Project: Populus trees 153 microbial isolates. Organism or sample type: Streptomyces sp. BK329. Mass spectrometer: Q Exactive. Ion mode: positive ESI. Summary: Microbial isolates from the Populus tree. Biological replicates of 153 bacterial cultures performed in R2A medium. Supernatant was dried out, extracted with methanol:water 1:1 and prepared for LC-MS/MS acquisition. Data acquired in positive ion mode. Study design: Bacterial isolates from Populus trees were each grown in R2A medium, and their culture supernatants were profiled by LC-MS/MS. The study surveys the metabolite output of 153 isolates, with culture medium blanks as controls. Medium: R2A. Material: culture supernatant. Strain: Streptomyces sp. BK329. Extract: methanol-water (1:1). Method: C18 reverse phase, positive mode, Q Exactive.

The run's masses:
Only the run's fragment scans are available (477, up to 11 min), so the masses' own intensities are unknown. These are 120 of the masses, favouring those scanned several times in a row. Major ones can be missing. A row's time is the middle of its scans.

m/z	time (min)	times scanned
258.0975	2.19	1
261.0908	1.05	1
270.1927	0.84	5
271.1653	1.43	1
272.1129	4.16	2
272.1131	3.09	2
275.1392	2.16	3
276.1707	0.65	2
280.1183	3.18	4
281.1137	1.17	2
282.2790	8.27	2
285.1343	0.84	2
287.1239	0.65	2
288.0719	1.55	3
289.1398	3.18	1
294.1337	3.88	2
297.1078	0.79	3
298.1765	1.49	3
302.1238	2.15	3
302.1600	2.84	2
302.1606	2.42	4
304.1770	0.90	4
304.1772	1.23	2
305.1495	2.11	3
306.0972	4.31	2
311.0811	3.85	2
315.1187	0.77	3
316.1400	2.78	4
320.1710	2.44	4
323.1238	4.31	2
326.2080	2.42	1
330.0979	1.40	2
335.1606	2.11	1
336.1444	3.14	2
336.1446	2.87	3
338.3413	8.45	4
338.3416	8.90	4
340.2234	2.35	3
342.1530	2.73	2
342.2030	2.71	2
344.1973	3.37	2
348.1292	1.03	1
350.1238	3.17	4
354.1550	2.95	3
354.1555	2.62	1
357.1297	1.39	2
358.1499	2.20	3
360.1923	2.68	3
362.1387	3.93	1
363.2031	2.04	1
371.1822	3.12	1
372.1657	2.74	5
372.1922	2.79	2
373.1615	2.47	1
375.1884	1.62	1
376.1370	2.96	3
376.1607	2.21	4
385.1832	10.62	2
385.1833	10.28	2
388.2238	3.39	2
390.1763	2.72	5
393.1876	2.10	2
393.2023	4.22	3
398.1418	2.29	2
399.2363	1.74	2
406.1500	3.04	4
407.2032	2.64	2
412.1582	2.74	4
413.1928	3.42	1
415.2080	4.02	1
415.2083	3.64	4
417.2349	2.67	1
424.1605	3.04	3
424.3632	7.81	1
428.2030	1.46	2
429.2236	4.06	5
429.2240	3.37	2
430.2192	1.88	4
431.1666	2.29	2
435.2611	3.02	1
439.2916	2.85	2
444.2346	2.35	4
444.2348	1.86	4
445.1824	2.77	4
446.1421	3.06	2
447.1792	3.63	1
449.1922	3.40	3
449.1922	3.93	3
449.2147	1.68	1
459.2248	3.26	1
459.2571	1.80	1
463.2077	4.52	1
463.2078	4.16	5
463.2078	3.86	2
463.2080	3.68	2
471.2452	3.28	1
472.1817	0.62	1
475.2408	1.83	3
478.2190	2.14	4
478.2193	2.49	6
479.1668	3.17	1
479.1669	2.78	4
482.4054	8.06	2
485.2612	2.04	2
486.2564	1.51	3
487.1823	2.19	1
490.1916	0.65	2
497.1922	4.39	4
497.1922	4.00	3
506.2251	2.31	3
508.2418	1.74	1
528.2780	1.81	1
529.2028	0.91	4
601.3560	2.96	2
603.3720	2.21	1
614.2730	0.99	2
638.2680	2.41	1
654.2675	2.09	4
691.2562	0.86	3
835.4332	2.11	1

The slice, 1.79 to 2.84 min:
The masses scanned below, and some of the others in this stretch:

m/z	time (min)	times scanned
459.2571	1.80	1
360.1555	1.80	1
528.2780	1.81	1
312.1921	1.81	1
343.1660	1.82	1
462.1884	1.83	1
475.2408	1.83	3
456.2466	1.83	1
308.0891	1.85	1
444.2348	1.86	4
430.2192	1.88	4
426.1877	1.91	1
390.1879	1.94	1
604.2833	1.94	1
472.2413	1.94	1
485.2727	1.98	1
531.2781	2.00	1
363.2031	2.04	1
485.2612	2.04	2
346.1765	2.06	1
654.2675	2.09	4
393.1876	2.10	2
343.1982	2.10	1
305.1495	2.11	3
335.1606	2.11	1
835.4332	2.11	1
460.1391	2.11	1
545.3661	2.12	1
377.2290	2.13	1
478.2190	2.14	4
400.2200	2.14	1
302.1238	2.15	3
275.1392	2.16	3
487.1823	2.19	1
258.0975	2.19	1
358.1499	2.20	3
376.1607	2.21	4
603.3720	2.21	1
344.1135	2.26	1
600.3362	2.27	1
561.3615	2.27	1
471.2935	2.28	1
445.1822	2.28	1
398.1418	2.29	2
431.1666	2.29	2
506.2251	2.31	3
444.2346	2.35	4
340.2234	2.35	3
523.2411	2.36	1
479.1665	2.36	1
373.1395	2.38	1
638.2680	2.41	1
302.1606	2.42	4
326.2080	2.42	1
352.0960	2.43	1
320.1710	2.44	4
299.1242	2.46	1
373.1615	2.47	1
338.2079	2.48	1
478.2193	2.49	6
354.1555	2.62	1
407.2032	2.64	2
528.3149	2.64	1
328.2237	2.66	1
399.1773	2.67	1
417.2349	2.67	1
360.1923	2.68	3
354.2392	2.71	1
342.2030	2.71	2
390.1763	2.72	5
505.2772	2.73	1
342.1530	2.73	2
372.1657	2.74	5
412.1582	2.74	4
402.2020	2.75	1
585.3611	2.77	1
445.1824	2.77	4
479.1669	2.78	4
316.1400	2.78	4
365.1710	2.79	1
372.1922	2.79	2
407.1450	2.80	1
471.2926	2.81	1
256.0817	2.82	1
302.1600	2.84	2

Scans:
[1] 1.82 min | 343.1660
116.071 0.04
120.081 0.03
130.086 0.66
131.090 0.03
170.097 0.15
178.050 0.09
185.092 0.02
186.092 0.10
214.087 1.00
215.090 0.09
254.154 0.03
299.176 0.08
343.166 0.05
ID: Low-mass fragments fit 170.097 C12H12N+, 130.086 C6H12NO2+. Candidate ion formulas, none certain: C19H23N2O4+ 0.28. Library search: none.

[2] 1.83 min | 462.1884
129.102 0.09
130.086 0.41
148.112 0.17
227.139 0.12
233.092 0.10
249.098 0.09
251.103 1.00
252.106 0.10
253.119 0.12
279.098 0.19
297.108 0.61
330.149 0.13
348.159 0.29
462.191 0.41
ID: Low-mass fragments fit 148.112 C10H14N+, 130.086 C6H12NO2+, 129.102 C6H13N2O+. No formula scored well. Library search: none.

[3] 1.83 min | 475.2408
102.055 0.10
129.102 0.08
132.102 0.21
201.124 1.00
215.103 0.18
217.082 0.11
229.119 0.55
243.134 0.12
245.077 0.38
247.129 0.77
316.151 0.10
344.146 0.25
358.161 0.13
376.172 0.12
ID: C20H35N4O9+; most likely C20H34N4O9 as [M+H]+. No structure assigned. This scan alone may not settle the call.
Assigned peaks:
- 102.055 C4H8NO2+
- 129.102 C6H13N2O+
- 132.102 C6H14NO2+
- 201.124 C9H17N2O3+
- 215.103 C9H15N2O4+
- 217.082 C8H13N2O5+
- 229.119 C10H17N2O4+
- 243.134 C11H19N2O4+
- 245.077 C9H13N2O6+
- 247.129 C10H19N2O5+
- 316.151 C13H22N3O6+
- 344.146 C14H22N3O7+
- 358.161 C15H24N3O7+
- 376.172 C15H26N3O8+ (loss of C5H9NO)

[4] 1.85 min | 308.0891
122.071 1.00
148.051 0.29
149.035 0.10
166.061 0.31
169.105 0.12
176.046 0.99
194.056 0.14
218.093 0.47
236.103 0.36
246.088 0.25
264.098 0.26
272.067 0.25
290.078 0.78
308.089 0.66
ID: Neutral losses: H2O to 290.078, 2 H2O to 272.067, CO2 to 264.098, C5H8O4 to 176.046. Candidate ion formulas, none certain: C13H14N3O6+ 0.61. Top candidate: [M+H]+ of C13H13N3O6. Under C13H14N3O6+: assigned ions: 290.078 C13H12N3O5+, 272.067 C13H10N3O4+, 264.098 C12H14N3O4+, 246.088 C12H12N3O3+, 236.103 C11H14N3O3+, 218.093 C11H12N3O2+, 194.056 C8H8N3O3+, 176.046 C8H6N3O2+, 166.061 C7H8N3O2+, 149.035 C7H5N2O2+, 148.051 C7H6N3O+, 122.071 C6H8N3+. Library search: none.

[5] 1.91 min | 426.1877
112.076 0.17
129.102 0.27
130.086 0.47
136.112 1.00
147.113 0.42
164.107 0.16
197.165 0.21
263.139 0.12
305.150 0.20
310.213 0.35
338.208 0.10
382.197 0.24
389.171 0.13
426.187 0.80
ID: Neutral losses: CO2 to 382.197. Candidate ion formulas, none certain: C19H28N3O8+ 0.57. Top candidate: [M+H]+ of C19H27N3O8. Under C19H28N3O8+: assigned product ions: 382.197 C18H28N3O6+, 338.208 C17H28N3O4+, 310.213 C16H28N3O3+, 305.150 C16H21N2O4+, 263.139 C14H19N2O3+, 197.165 C11H21N2O+, 164.107 C10H14NO+, 147.113 C6H15N2O2+, 136.112 C9H14N+, 130.086 C6H12NO2+, 129.102 C6H13N2O+, 112.076 C6H10NO+. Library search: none.

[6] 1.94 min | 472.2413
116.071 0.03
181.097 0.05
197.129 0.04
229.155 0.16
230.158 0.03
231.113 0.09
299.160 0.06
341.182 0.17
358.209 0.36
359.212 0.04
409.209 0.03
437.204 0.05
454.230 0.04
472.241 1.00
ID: Tentative composition C20H34N5O8+. This scan alone may not settle the call.
Assigned peaks:
- 116.071 C5H10NO2+
- 181.097 C9H13N2O2+
- 197.129 C10H17N2O2+
- 229.155 C11H21N2O3+
- 231.113 C13H15N2O2+
- 299.160 C14H23N2O5+
- 341.182 C15H25N4O5+
- 358.209 C15H28N5O5+
- 409.209 C19H29N4O6+ (loss of CH5NO2)
- 437.204 C20H29N4O7+ (loss of H2O + NH3)
- 454.230 C20H32N5O7+ (loss of H2O)
- 472.241 precursor

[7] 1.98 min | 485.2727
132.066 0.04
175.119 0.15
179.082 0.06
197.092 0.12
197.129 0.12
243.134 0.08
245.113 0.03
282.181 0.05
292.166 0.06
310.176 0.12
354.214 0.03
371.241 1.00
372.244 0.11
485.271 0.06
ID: No formula scored well. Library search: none.

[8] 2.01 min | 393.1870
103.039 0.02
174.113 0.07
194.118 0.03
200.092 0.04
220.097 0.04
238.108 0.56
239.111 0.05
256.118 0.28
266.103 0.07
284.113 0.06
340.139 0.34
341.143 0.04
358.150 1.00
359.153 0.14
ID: Tentative composition C16H29N2O9+. Another ion of the same compound would help confirm this.
Assigned peaks:
- 174.113 C8H16NO3+
- 200.092 C9H14NO4+
- 256.118 C12H18NO5+
- 266.103 C13H16NO5+
- 284.113 C13H18NO6+
- 340.139 C16H22NO7+ (loss of 2 H2O + NH3)
- 358.150 C16H24NO8+ (loss of H2O + NH3)

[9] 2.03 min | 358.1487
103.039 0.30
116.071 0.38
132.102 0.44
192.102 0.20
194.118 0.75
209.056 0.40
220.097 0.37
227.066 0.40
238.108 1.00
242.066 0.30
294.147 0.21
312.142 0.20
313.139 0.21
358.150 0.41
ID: Tentative composition C16H24NO8+.
Assigned peaks:
- 103.039 C4H7O3+
- 116.071 C5H10NO2+
- 132.102 C6H14NO2+
- 192.102 C11H14NO2+
- 194.118 C11H16NO2+
- 220.097 C12H14NO3+
- 238.108 C12H16NO4+
- 242.066 C10H12NO6+
- 358.150 precursor

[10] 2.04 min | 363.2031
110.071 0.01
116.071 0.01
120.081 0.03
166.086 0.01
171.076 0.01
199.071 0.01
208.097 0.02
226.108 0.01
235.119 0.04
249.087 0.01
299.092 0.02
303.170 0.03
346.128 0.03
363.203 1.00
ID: Tentative composition C18H27N4O4+. This scan alone may not settle the call.
Assigned peaks:
- 110.071 C5H8N3+
- 116.071 C5H10NO2+
- 166.086 C9H12NO2+
- 171.076 C7H11N2O3+
- 199.071 C8H11N2O4+
- 208.097 C11H14NO3+
- 226.108 C11H16NO4+
- 235.119 C11H15N4O2+
- 249.087 C12H13N2O4+
- 303.170 C17H23N2O3+ (loss of CH4N2O)
- 363.203 precursor

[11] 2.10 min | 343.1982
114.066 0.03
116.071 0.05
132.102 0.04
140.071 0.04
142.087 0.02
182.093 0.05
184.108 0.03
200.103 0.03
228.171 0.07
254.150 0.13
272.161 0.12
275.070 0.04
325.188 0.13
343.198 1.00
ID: Tentative composition C15H27N4O5+.
Assigned peaks:
- 114.066 C4H8N3O+
- 116.071 C5H10NO2+
- 132.102 C6H14NO2+
- 140.071 C7H10NO2+
- 142.087 C7H12NO2+
- 182.093 C8H12N3O2+
- 184.108 C8H14N3O2+
- 200.103 C8H14N3O3+
- 228.171 C11H22N3O2+
- 254.150 C12H20N3O3+ (loss of C3H7NO2)
- 272.161 C12H22N3O4+ (loss of C3H5NO)
- 325.188 C15H25N4O4+ (loss of H2O)
- 343.198 precursor

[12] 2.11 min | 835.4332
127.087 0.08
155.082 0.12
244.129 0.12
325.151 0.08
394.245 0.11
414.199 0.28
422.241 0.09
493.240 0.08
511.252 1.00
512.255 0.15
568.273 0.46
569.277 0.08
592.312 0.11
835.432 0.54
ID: Tentative composition C37H59N10O12+.
Assigned peaks:
- 127.087 C6H11N2O+
- 155.082 C7H11N2O2+
- 244.129 C10H18N3O4+
- 568.273 C24H38N7O9+
- 835.432 precursor

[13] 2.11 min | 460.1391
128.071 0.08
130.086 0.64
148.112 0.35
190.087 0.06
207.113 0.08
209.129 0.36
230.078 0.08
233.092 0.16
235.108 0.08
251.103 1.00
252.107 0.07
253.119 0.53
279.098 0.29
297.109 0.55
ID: Candidate ion formulas, none certain: C18H26N3O9S+ 0.85. Top candidate: [M+H]+ of C18H25N3O9S. Under C18H26N3O9S+: fragments: 297.109 C13H17N2O6+, 279.098 C13H15N2O5+, 253.119 C12H17N2O4+, 251.103 C12H15N2O4+, 235.108 C12H15N2O3+, 233.092 C12H13N2O3+, 230.078 C8H12N3O5+, 209.129 C11H17N2O2+, 207.113 C11H15N2O2+, 190.087 C11H12NO2+, 148.112 C10H14N+, 130.086 C6H12NO2+, 128.071 C6H10NO2+. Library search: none.

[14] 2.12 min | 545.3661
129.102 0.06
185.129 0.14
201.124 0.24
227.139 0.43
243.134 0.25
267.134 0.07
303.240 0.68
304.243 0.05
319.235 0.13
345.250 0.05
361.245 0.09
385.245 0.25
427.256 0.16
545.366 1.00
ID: C25H49N6O7+; most likely C25H48N6O7 as [M+H]+. No structure assigned. Likely class: Fatty Acyls.
Assigned peaks:
- 129.102 C6H13N2O+
- 185.129 C9H17N2O2+
- 201.124 C9H17N2O3+
- 227.139 C11H19N2O3+
- 243.134 C11H19N2O4+
- 267.134 C13H19N2O4+
- 303.240 C14H31N4O3+
- 319.235 C14H31N4O4+
- 345.250 C16H33N4O4+
- 361.245 C16H33N4O5+
- 385.245 C18H33N4O5+
- 427.256 C20H35N4O6+
- 545.366 precursor
Structure candidates for C25H48N6O7 [M+H]+, most likely first:
- 15% CC(=O)N(O)CCCCCNC(=O)CCC(=O)N(O)CCCCCNC(=O)CCC(=O)NCCCCCN
- 8% CC(=O)NCCCCCNC(=O)CCC(=O)N(O)CCCCCNC(=O)CCC(=O)N(O)CCCCCN
- 5% CC(=O)N(O)CCCCCNC(=O)CCC(=O)NCCCCCNC(=O)CCC(=O)N(O)CCCCCN
- 72% something else

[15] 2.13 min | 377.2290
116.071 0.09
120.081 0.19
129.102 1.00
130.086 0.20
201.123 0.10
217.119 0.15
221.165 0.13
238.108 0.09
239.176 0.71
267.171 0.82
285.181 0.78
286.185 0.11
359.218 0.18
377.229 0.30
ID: C17H33N2O7+; most likely C17H32N2O7 as [M+H]+. No structure assigned.
Assigned peaks:
- 116.071 C5H10NO2+
- 129.102 C6H13N2O+
- 130.086 C6H12NO2+
- 201.123 C9H17N2O3+
- 217.119 C9H17N2O4+
- 239.176 C13H23N2O2+
- 267.171 C14H23N2O3+
- 285.181 C14H25N2O4+ (loss of C3H8O3)
- 359.218 C17H31N2O6+ (loss of H2O)
- 377.229 precursor

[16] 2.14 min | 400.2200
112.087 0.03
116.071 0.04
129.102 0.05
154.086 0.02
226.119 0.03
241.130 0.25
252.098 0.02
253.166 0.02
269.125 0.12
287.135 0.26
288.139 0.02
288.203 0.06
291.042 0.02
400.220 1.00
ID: Tentative composition C17H30N5O6+. Another ion of the same compound would help confirm this.
Assigned peaks:
- 112.087 C5H10N3+
- 116.071 C5H10NO2+
- 129.102 C6H13N2O+
- 154.086 C8H12NO2+
- 226.119 C10H16N3O3+
- 241.130 C10H17N4O3+
- 252.098 C11H14N3O4+
- 253.166 C12H21N4O2+
- 269.125 C11H17N4O4+
- 287.135 C11H19N4O5+
- 288.203 C12H26N5O3+
- 400.220 precursor

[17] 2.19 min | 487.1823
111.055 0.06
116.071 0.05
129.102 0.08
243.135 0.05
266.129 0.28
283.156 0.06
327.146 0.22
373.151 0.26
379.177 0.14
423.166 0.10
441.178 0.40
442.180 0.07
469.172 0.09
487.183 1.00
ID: C23H27N4O8+; most likely C23H26N4O8 as [M+H]+. No structure assigned. Likely class: Carboxylic acids and derivatives.
Assigned peaks:
- 111.055 C5H7N2O+
- 116.071 C5H10NO2+
- 129.102 C6H13N2O+
- 243.135 C11H19N2O4+
- 266.129 C16H16N3O+
- 283.156 C16H19N4O+
- 327.146 C17H19N4O3+
- 373.151 C18H21N4O5+
- 423.166 C22H23N4O5+ (loss of CH2O2 + H2O)
- 441.178 C22H25N4O6+ (loss of CH2O2)
- 469.172 C23H25N4O7+ (loss of H2O)
- 487.183 precursor

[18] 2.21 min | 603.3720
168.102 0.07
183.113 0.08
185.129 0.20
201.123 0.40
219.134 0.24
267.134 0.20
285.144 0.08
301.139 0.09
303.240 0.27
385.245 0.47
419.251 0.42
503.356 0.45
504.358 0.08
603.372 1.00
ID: C27H51N6O9+; most likely C27H50N6O9 as [M+H]+. No structure assigned.
Assigned peaks:
- 168.102 C9H14NO2+
- 183.113 C9H15N2O2+
- 185.129 C9H17N2O2+
- 201.123 C9H17N2O3+
- 219.134 C9H19N2O4+
- 267.134 C13H19N2O4+
- 285.144 C13H21N2O5+
- 301.139 C13H21N2O6+
- 303.240 C14H31N4O3+
- 419.251 C18H35N4O7+
- 503.356 C23H47N6O6+
- 603.372 precursor
Structure candidates for C27H50N6O9 [M+H]+, most likely first:
- 12% NCCCCCNC(=O)CCC(=O)N(O)CCCCCNC(=O)CCC(=O)N(O)CCCCCNC(=O)CCC(=O)O (in silico)
- 88% something else

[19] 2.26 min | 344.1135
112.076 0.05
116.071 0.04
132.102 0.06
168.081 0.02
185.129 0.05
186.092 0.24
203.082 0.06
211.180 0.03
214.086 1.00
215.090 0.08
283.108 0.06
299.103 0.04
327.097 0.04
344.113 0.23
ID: Low-mass fragments fit 132.102 C6H14NO2+, 112.076 C6H10NO+. No formula scored well. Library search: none.

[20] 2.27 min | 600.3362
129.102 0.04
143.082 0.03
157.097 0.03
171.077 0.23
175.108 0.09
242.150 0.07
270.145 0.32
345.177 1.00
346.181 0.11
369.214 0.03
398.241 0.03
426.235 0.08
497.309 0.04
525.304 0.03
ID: C26H46N7O9+; most likely C26H45N7O9 as [M+H]+. No structure assigned.
Assigned peaks:
- 171.077 C7H11N2O3+
- 175.108 C7H15N2O3+
- 242.150 C11H20N3O3+
- 270.145 C12H20N3O4+
- 345.177 C14H25N4O6+
- 426.235 C19H32N5O6+
- 497.309 C23H41N6O6+

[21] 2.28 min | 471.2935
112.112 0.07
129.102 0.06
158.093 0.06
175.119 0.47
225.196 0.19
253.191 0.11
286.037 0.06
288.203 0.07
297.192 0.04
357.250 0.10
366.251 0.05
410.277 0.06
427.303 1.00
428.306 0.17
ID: Neutral losses: CO2 to 427.303. Low-mass fragments fit 158.093 C6H12N3O2+, 129.102 C6H13N2O+, 112.112 C7H14N+. No formula scored well. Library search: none.

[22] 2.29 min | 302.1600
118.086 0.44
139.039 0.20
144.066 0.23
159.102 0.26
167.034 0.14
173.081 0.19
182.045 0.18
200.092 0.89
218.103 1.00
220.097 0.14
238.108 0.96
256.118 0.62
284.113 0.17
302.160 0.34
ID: Tentative composition C14H24NO6+. This scan alone may not settle the call.
Assigned peaks:
- 118.086 C5H12NO2+
- 139.039 C7H7O3+
- 144.066 C6H10NO3+
- 159.102 C8H15O3+
- 173.081 C8H13O4+
- 200.092 C9H14NO4+
- 218.103 C9H16NO5+ (loss of C5H8O)
- 220.097 C12H14NO3+
- 238.108 C12H16NO4+
- 256.118 C12H18NO5+ (loss of C2H6O)
- 302.160 precursor

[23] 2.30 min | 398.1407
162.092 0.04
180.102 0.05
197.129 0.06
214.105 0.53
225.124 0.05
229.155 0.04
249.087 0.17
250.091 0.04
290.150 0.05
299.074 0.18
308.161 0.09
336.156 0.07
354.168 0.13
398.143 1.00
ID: Tentative composition C16H25NNaO9+. This scan alone may not settle the call.
Assigned peaks:
- 162.092 C10H12NO+
- 180.102 C10H14NO2+
- 214.105 C8H17NNaO4+
- 299.074 C11H16NaO8+ (loss of C5H9NO)
- 398.143 precursor

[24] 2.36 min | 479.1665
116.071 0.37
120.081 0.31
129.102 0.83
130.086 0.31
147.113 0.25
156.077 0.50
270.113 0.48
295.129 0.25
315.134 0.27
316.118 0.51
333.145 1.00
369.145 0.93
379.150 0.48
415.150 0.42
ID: Neutral losses: CH2O2 + H2O to 415.150. Low-mass fragments fit 156.077 C6H10N3O2+, 147.113 C6H15N2O2+, 130.086 C6H12NO2+, 129.102 C6H13N2O+, 116.071 C5H10NO2+. No formula scored well. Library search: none.

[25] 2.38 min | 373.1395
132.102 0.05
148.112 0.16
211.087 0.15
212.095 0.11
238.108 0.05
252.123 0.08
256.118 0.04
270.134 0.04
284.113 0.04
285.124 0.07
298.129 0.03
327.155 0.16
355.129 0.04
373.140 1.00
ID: Neutral losses: H2O to 355.129, C6H10O5 to 211.087. Low-mass fragments fit 148.112 C10H14N+, 132.102 C6H14NO2+. No formula scored well. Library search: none.

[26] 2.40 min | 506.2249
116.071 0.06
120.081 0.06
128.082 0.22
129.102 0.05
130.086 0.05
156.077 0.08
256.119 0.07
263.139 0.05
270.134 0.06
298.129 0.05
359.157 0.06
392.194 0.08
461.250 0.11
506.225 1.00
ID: C23H32N5O8+; most likely C23H31N5O8 as [M+H]+. No structure assigned.
Assigned peaks:
- 116.071 C5H10NO2+
- 128.082 C5H10N3O+
- 129.102 C6H13N2O+
- 156.077 C6H10N3O2+
- 263.139 C14H19N2O3+
- 270.134 C13H20NO5+
- 298.129 C14H20NO6+
- 359.157 C14H23N4O7+
- 392.194 C18H26N5O5+
- 506.225 precursor

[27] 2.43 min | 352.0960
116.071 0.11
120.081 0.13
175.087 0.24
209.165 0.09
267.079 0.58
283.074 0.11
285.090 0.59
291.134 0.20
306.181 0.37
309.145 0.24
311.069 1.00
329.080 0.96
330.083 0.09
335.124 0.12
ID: Low-mass fragments fit 116.071 C5H10NO2+. No formula scored well. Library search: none.

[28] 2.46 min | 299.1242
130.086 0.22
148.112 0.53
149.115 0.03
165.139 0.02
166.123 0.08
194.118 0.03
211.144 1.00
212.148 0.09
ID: Tentative composition C13H19N2O6+. Another ion of the same compound would help confirm this.
Assigned peaks:
- 130.086 C6H12NO2+
- 148.112 C10H14N+
- 166.123 C10H16NO+
- 211.144 C11H19N2O2+ (loss of C2O4)

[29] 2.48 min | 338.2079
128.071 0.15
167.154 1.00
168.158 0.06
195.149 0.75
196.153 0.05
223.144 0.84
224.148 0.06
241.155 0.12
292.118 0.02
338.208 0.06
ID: C17H28N3O4+; most likely C17H27N3O4 as [M+H]+. No structure assigned. Likely class: Carboxylic acids and derivatives.
Assigned peaks:
- 128.071 C6H10NO2+
- 167.154 C10H19N2+
- 195.149 C11H19N2O+
- 223.144 C12H19N2O2+
- 241.155 C12H21N2O3+ (loss of C5H7NO)
- 338.208 precursor

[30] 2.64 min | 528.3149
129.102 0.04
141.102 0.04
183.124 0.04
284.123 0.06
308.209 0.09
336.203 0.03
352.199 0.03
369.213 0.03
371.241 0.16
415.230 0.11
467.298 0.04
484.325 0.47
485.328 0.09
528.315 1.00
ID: Neutral losses: CO2 to 484.325. Low-mass fragments fit 141.102 C7H13N2O+, 129.102 C6H13N2O+. No formula scored well. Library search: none.

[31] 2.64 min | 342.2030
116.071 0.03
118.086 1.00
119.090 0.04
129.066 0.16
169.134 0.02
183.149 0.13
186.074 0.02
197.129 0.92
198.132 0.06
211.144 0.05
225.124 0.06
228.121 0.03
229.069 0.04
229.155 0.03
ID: Tentative composition C16H28N3O5+.
Assigned peaks:
- 118.086 C5H12NO2+
- 129.066 C5H9N2O2+
- 183.149 C10H19N2O+
- 197.129 C10H17N2O2+
- 211.144 C11H19N2O2+
- 225.124 C11H17N2O3+

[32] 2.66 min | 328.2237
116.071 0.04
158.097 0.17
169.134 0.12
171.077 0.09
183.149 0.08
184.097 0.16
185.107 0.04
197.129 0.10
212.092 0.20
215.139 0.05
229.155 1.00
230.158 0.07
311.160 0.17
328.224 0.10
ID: C16H30N3O4+; most likely C16H29N3O4 as [M+H]+. No structure assigned. Likely class: Carboxylic acids and derivatives.
Assigned peaks:
- 158.097 C11H12N+
- 169.134 C9H17N2O+
- 171.077 C7H11N2O3+
- 183.149 C10H19N2O+
- 184.097 C9H14NO3+
- 197.129 C10H17N2O2+
- 212.092 C10H14NO4+
- 215.139 C10H19N2O3+
- 229.155 C11H21N2O3+ (loss of C5H9NO)
- 328.224 precursor
Structure candidates for C16H29N3O4 [M+H]+, most likely first:
- 19% Diprotin B, CC(C)CC(NC(=O)C1CCCN1C(=O)C(N)C(C)C)C(=O)O
- 9% CCC(C)C(NC(=O)C1CCCN1C(=O)C(N)C(C)C)C(=O)O
- 72% something else

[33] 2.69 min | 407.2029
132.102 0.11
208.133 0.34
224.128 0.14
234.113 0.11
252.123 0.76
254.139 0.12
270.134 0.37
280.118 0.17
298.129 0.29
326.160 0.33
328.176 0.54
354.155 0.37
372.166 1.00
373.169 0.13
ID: Tentative composition C17H31N2O9+. Another ion of the same compound would help confirm this.
Assigned peaks:
- 132.102 C6H14NO2+
- 208.133 C12H18NO2+
- 224.128 C12H18NO3+
- 254.139 C13H20NO4+
- 270.134 C13H20NO5+
- 280.118 C14H18NO5+
- 298.129 C14H20NO6+
- 326.160 C16H24NO6+
- 328.176 C16H26NO6+ (loss of CH5NO3)
- 354.155 C17H24NO7+ (loss of 2 H2O + NH3)
- 372.166 C17H26NO8+ (loss of H2O + NH3)

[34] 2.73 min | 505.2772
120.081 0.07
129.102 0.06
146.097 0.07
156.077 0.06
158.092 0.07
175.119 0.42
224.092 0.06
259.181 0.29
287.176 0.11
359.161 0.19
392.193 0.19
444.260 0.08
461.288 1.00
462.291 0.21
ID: C24H37N6O6+; most likely C24H36N6O6 as [M+H]+. No structure assigned.
Assigned peaks:
- 129.102 C6H13N2O+
- 146.097 C10H12N+
- 156.077 C6H10N3O2+
- 158.092 C6H12N3O2+
- 175.119 C6H15N4O2+
- 259.181 C16H23N2O+
- 287.176 C17H23N2O2+
- 359.161 C19H23N2O5+
- 392.193 C18H26N5O5+
- 444.260 C23H34N5O4+ (loss of CH3NO2)
- 461.288 C23H37N6O4+ (loss of CO2)

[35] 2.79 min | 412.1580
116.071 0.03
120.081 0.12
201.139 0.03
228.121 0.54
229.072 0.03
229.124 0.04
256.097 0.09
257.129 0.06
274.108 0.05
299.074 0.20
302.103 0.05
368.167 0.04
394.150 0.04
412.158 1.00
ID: C17H27NNaO9+; most likely C17H27NO9 as [M+Na]+. No structure assigned. Another ion of the same compound would help confirm this.
Assigned peaks:
- 116.071 C5H10NO2+
- 228.121 C9H19NNaO4+
- 229.072 C10H13O6+
- 256.097 C15H14NO3+
- 274.108 C15H16NO4+
- 299.074 C11H16NaO8+
- 302.103 C16H16NO5+
- 368.167 C16H27NNaO7+ (loss of CO2)
- 412.158 precursor

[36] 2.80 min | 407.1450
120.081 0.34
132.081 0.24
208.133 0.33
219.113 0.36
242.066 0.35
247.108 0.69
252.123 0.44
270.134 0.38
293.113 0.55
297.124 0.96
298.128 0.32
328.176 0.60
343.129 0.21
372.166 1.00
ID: C19H23N2O8+; most likely C19H22N2O8 as [M+H]+. No structure assigned.
Assigned peaks:
- 132.081 C9H10N+
- 208.133 C12H18NO2+
- 219.113 C12H15N2O2+
- 242.066 C10H12NO6+
- 247.108 C13H15N2O3+
- 252.123 C13H18NO4+
- 270.134 C13H20NO5+
- 293.113 C14H17N2O5+
- 297.124 C17H17N2O3+
- 343.129 C18H19N2O5+ (loss of CH2O2 + H2O)

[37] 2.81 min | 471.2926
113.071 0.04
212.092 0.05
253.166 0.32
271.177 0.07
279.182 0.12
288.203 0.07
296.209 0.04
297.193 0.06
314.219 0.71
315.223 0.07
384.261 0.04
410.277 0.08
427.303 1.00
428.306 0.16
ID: Neutral losses: CO2 to 427.303. No formula scored well. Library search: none.

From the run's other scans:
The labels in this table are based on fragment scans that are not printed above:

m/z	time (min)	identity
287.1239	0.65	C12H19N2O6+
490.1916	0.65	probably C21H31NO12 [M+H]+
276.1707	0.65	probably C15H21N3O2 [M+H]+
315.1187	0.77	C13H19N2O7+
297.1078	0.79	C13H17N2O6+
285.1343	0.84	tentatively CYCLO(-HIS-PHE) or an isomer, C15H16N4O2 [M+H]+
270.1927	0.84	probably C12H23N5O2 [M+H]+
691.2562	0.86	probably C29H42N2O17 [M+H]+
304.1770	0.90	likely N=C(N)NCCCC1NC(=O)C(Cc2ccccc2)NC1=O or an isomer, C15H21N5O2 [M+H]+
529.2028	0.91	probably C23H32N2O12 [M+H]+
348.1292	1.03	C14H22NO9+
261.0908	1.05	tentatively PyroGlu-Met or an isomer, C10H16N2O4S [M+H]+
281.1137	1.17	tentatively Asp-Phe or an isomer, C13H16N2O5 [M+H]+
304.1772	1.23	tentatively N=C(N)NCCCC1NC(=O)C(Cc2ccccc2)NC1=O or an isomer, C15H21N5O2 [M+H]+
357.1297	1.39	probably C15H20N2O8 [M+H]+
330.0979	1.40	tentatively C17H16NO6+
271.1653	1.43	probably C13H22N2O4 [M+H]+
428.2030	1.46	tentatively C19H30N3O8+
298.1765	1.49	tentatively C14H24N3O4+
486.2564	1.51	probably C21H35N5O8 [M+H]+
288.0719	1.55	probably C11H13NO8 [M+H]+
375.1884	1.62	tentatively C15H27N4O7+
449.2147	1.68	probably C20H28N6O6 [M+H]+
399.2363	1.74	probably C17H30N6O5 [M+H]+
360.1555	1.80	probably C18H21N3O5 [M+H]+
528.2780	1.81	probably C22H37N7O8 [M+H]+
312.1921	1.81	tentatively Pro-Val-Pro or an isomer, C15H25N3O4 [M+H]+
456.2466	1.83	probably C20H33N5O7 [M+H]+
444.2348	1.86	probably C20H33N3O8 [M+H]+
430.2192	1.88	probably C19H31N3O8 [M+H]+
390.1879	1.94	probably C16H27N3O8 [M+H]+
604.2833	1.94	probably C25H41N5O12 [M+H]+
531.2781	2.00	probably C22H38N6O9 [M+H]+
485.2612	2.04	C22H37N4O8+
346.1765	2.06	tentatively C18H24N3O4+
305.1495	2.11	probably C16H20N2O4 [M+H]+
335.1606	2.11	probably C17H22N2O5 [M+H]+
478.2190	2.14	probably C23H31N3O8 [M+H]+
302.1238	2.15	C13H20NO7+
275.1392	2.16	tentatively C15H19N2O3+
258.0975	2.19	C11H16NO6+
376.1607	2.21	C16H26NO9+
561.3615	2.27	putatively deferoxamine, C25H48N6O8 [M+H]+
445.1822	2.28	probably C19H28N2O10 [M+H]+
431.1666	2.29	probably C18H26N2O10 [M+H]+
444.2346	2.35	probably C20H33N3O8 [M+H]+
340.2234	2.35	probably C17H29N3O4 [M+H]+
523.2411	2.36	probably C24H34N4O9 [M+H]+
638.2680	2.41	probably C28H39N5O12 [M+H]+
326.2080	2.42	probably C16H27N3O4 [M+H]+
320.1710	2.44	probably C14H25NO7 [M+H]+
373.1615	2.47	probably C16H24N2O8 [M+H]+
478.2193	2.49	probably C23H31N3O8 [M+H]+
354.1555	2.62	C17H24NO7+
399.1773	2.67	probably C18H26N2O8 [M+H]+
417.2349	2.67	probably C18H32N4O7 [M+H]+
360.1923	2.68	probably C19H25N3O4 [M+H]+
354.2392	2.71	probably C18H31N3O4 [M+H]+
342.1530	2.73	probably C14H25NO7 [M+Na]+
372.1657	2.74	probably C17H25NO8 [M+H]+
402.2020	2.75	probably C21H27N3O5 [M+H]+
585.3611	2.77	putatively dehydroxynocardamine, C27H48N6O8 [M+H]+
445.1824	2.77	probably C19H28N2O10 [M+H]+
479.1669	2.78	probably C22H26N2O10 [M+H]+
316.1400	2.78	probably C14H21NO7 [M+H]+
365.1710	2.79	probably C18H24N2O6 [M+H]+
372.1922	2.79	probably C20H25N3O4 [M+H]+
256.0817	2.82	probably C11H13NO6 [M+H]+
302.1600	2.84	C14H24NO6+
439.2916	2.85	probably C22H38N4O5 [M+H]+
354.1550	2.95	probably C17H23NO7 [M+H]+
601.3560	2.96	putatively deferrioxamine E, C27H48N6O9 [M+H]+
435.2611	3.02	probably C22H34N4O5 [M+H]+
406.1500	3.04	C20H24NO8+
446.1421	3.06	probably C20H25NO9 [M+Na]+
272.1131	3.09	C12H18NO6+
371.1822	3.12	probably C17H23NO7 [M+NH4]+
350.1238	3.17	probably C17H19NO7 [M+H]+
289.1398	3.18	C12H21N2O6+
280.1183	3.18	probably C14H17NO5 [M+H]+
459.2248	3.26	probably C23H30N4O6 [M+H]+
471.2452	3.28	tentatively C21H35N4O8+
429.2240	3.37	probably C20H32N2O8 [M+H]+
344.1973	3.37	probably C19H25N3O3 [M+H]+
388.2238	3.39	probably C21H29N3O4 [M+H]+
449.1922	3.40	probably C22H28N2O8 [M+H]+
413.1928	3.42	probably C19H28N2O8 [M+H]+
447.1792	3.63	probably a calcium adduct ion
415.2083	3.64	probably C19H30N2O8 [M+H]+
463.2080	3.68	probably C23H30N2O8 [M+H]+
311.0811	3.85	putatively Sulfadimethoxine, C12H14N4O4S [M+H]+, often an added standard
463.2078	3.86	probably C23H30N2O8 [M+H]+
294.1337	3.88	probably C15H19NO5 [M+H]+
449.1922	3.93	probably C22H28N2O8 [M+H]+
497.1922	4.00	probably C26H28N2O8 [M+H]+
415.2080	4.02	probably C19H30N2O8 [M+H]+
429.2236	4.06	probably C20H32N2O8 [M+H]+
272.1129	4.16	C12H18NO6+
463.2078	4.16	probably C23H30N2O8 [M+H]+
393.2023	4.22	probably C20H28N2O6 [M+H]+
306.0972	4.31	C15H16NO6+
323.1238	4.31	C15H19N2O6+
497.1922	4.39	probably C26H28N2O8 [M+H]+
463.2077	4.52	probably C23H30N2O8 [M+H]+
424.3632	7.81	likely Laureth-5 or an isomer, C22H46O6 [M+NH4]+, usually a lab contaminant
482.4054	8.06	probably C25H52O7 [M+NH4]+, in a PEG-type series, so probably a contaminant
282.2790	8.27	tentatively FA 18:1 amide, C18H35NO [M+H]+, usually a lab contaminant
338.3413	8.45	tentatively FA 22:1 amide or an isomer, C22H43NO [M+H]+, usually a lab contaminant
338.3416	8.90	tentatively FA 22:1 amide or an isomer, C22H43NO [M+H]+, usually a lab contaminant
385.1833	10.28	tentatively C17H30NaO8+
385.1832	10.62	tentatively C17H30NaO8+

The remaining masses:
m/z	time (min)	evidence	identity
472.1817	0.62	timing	probably [M+H-H2O]+ of the molecule that gives 490.1916 (C21H31NO12)
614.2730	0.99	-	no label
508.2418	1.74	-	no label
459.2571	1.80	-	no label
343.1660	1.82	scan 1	no label
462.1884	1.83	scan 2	no label
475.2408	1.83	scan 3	probably C20H34N4O9 [M+H]+
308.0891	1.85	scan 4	no label
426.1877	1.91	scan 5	no label
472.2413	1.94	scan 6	tentatively C20H34N5O8+
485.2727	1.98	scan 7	no label
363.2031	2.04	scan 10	tentatively C18H27N4O4+
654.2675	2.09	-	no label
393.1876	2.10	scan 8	tentatively C16H29N2O9+
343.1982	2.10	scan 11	tentatively C15H27N4O5+
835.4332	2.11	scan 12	tentatively C37H59N10O12+
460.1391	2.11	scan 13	no label
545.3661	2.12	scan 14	probably C25H48N6O7 [M+H]+
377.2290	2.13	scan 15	probably C17H32N2O7 [M+H]+
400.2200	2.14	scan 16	tentatively C17H30N5O6+
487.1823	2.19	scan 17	probably C23H26N4O8 [M+H]+
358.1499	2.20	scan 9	tentatively C16H24NO8+
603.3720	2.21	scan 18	probably C27H50N6O9 [M+H]+
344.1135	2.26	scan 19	no label
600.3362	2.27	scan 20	probably C26H45N7O9 [M+H]+
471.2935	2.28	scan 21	no label
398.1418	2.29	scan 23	tentatively C16H25NNaO9+
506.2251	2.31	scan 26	probably C23H31N5O8 [M+H]+
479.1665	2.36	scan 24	no label
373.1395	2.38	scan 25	no label
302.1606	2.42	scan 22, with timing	probably [M+H-H2O]+ of the molecule that gives 320.1710 (C14H25NO7)
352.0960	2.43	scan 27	no label
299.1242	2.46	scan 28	tentatively C13H19N2O6+
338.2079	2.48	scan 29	probably C17H27N3O4 [M+H]+
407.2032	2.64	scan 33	tentatively C17H31N2O9+
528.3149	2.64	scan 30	no label
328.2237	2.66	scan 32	probably C16H29N3O4 [M+H]+
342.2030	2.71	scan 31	tentatively C16H28N3O5+
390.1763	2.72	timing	probably [M+H]+ of the molecule that gives 412.1582 (C17H27NO9)
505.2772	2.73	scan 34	probably C24H36N6O6 [M+H]+
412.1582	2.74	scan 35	probably C17H27NO9 [M+Na]+
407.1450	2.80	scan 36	probably C19H22N2O8 [M+H]+
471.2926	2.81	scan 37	no label
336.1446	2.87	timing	probably [M+H-H2O]+ of the molecule that gives 354.1550 (C17H23NO7)
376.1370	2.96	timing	probably [M+Na]+ of the molecule that gives 354.1550 (C17H23NO7)
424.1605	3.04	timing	probably [M+H]+ of the molecule that gives 446.1421 (C20H25NO9)
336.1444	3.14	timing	probably [M+H-H2O]+ of the molecule that gives 371.1822 (C17H23NO7)
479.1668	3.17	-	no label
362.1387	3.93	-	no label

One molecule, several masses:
- At 0.65 min, 2 masses probably come from one molecule, C21H31NO12: 490.1916 [M+H]+ and 472.1817 [M+H-H2O]+.
- At 2.44 min, 2 masses probably come from one molecule, C14H25NO7: 320.1710 [M+H]+ and 302.1606 [M+H-H2O]+.
- At 2.74 min, 2 masses probably come from one molecule, C17H27NO9: 412.1582 [M+Na]+ and 390.1763 [M+H]+.
- At 2.95 min, 3 masses probably come from one molecule, C17H23NO7: 354.1550 [M+H]+, 376.1370 [M+Na]+ and 336.1446 [M+H-H2O]+.
- At 3.06 min, 2 masses probably come from one molecule, C20H25NO9: 446.1421 [M+Na]+ and 424.1605 [M+H]+.
- At 3.12 min, 2 masses probably come from one molecule, C17H23NO7: 371.1822 [M+NH4]+ and 336.1444 [M+H-H2O]+.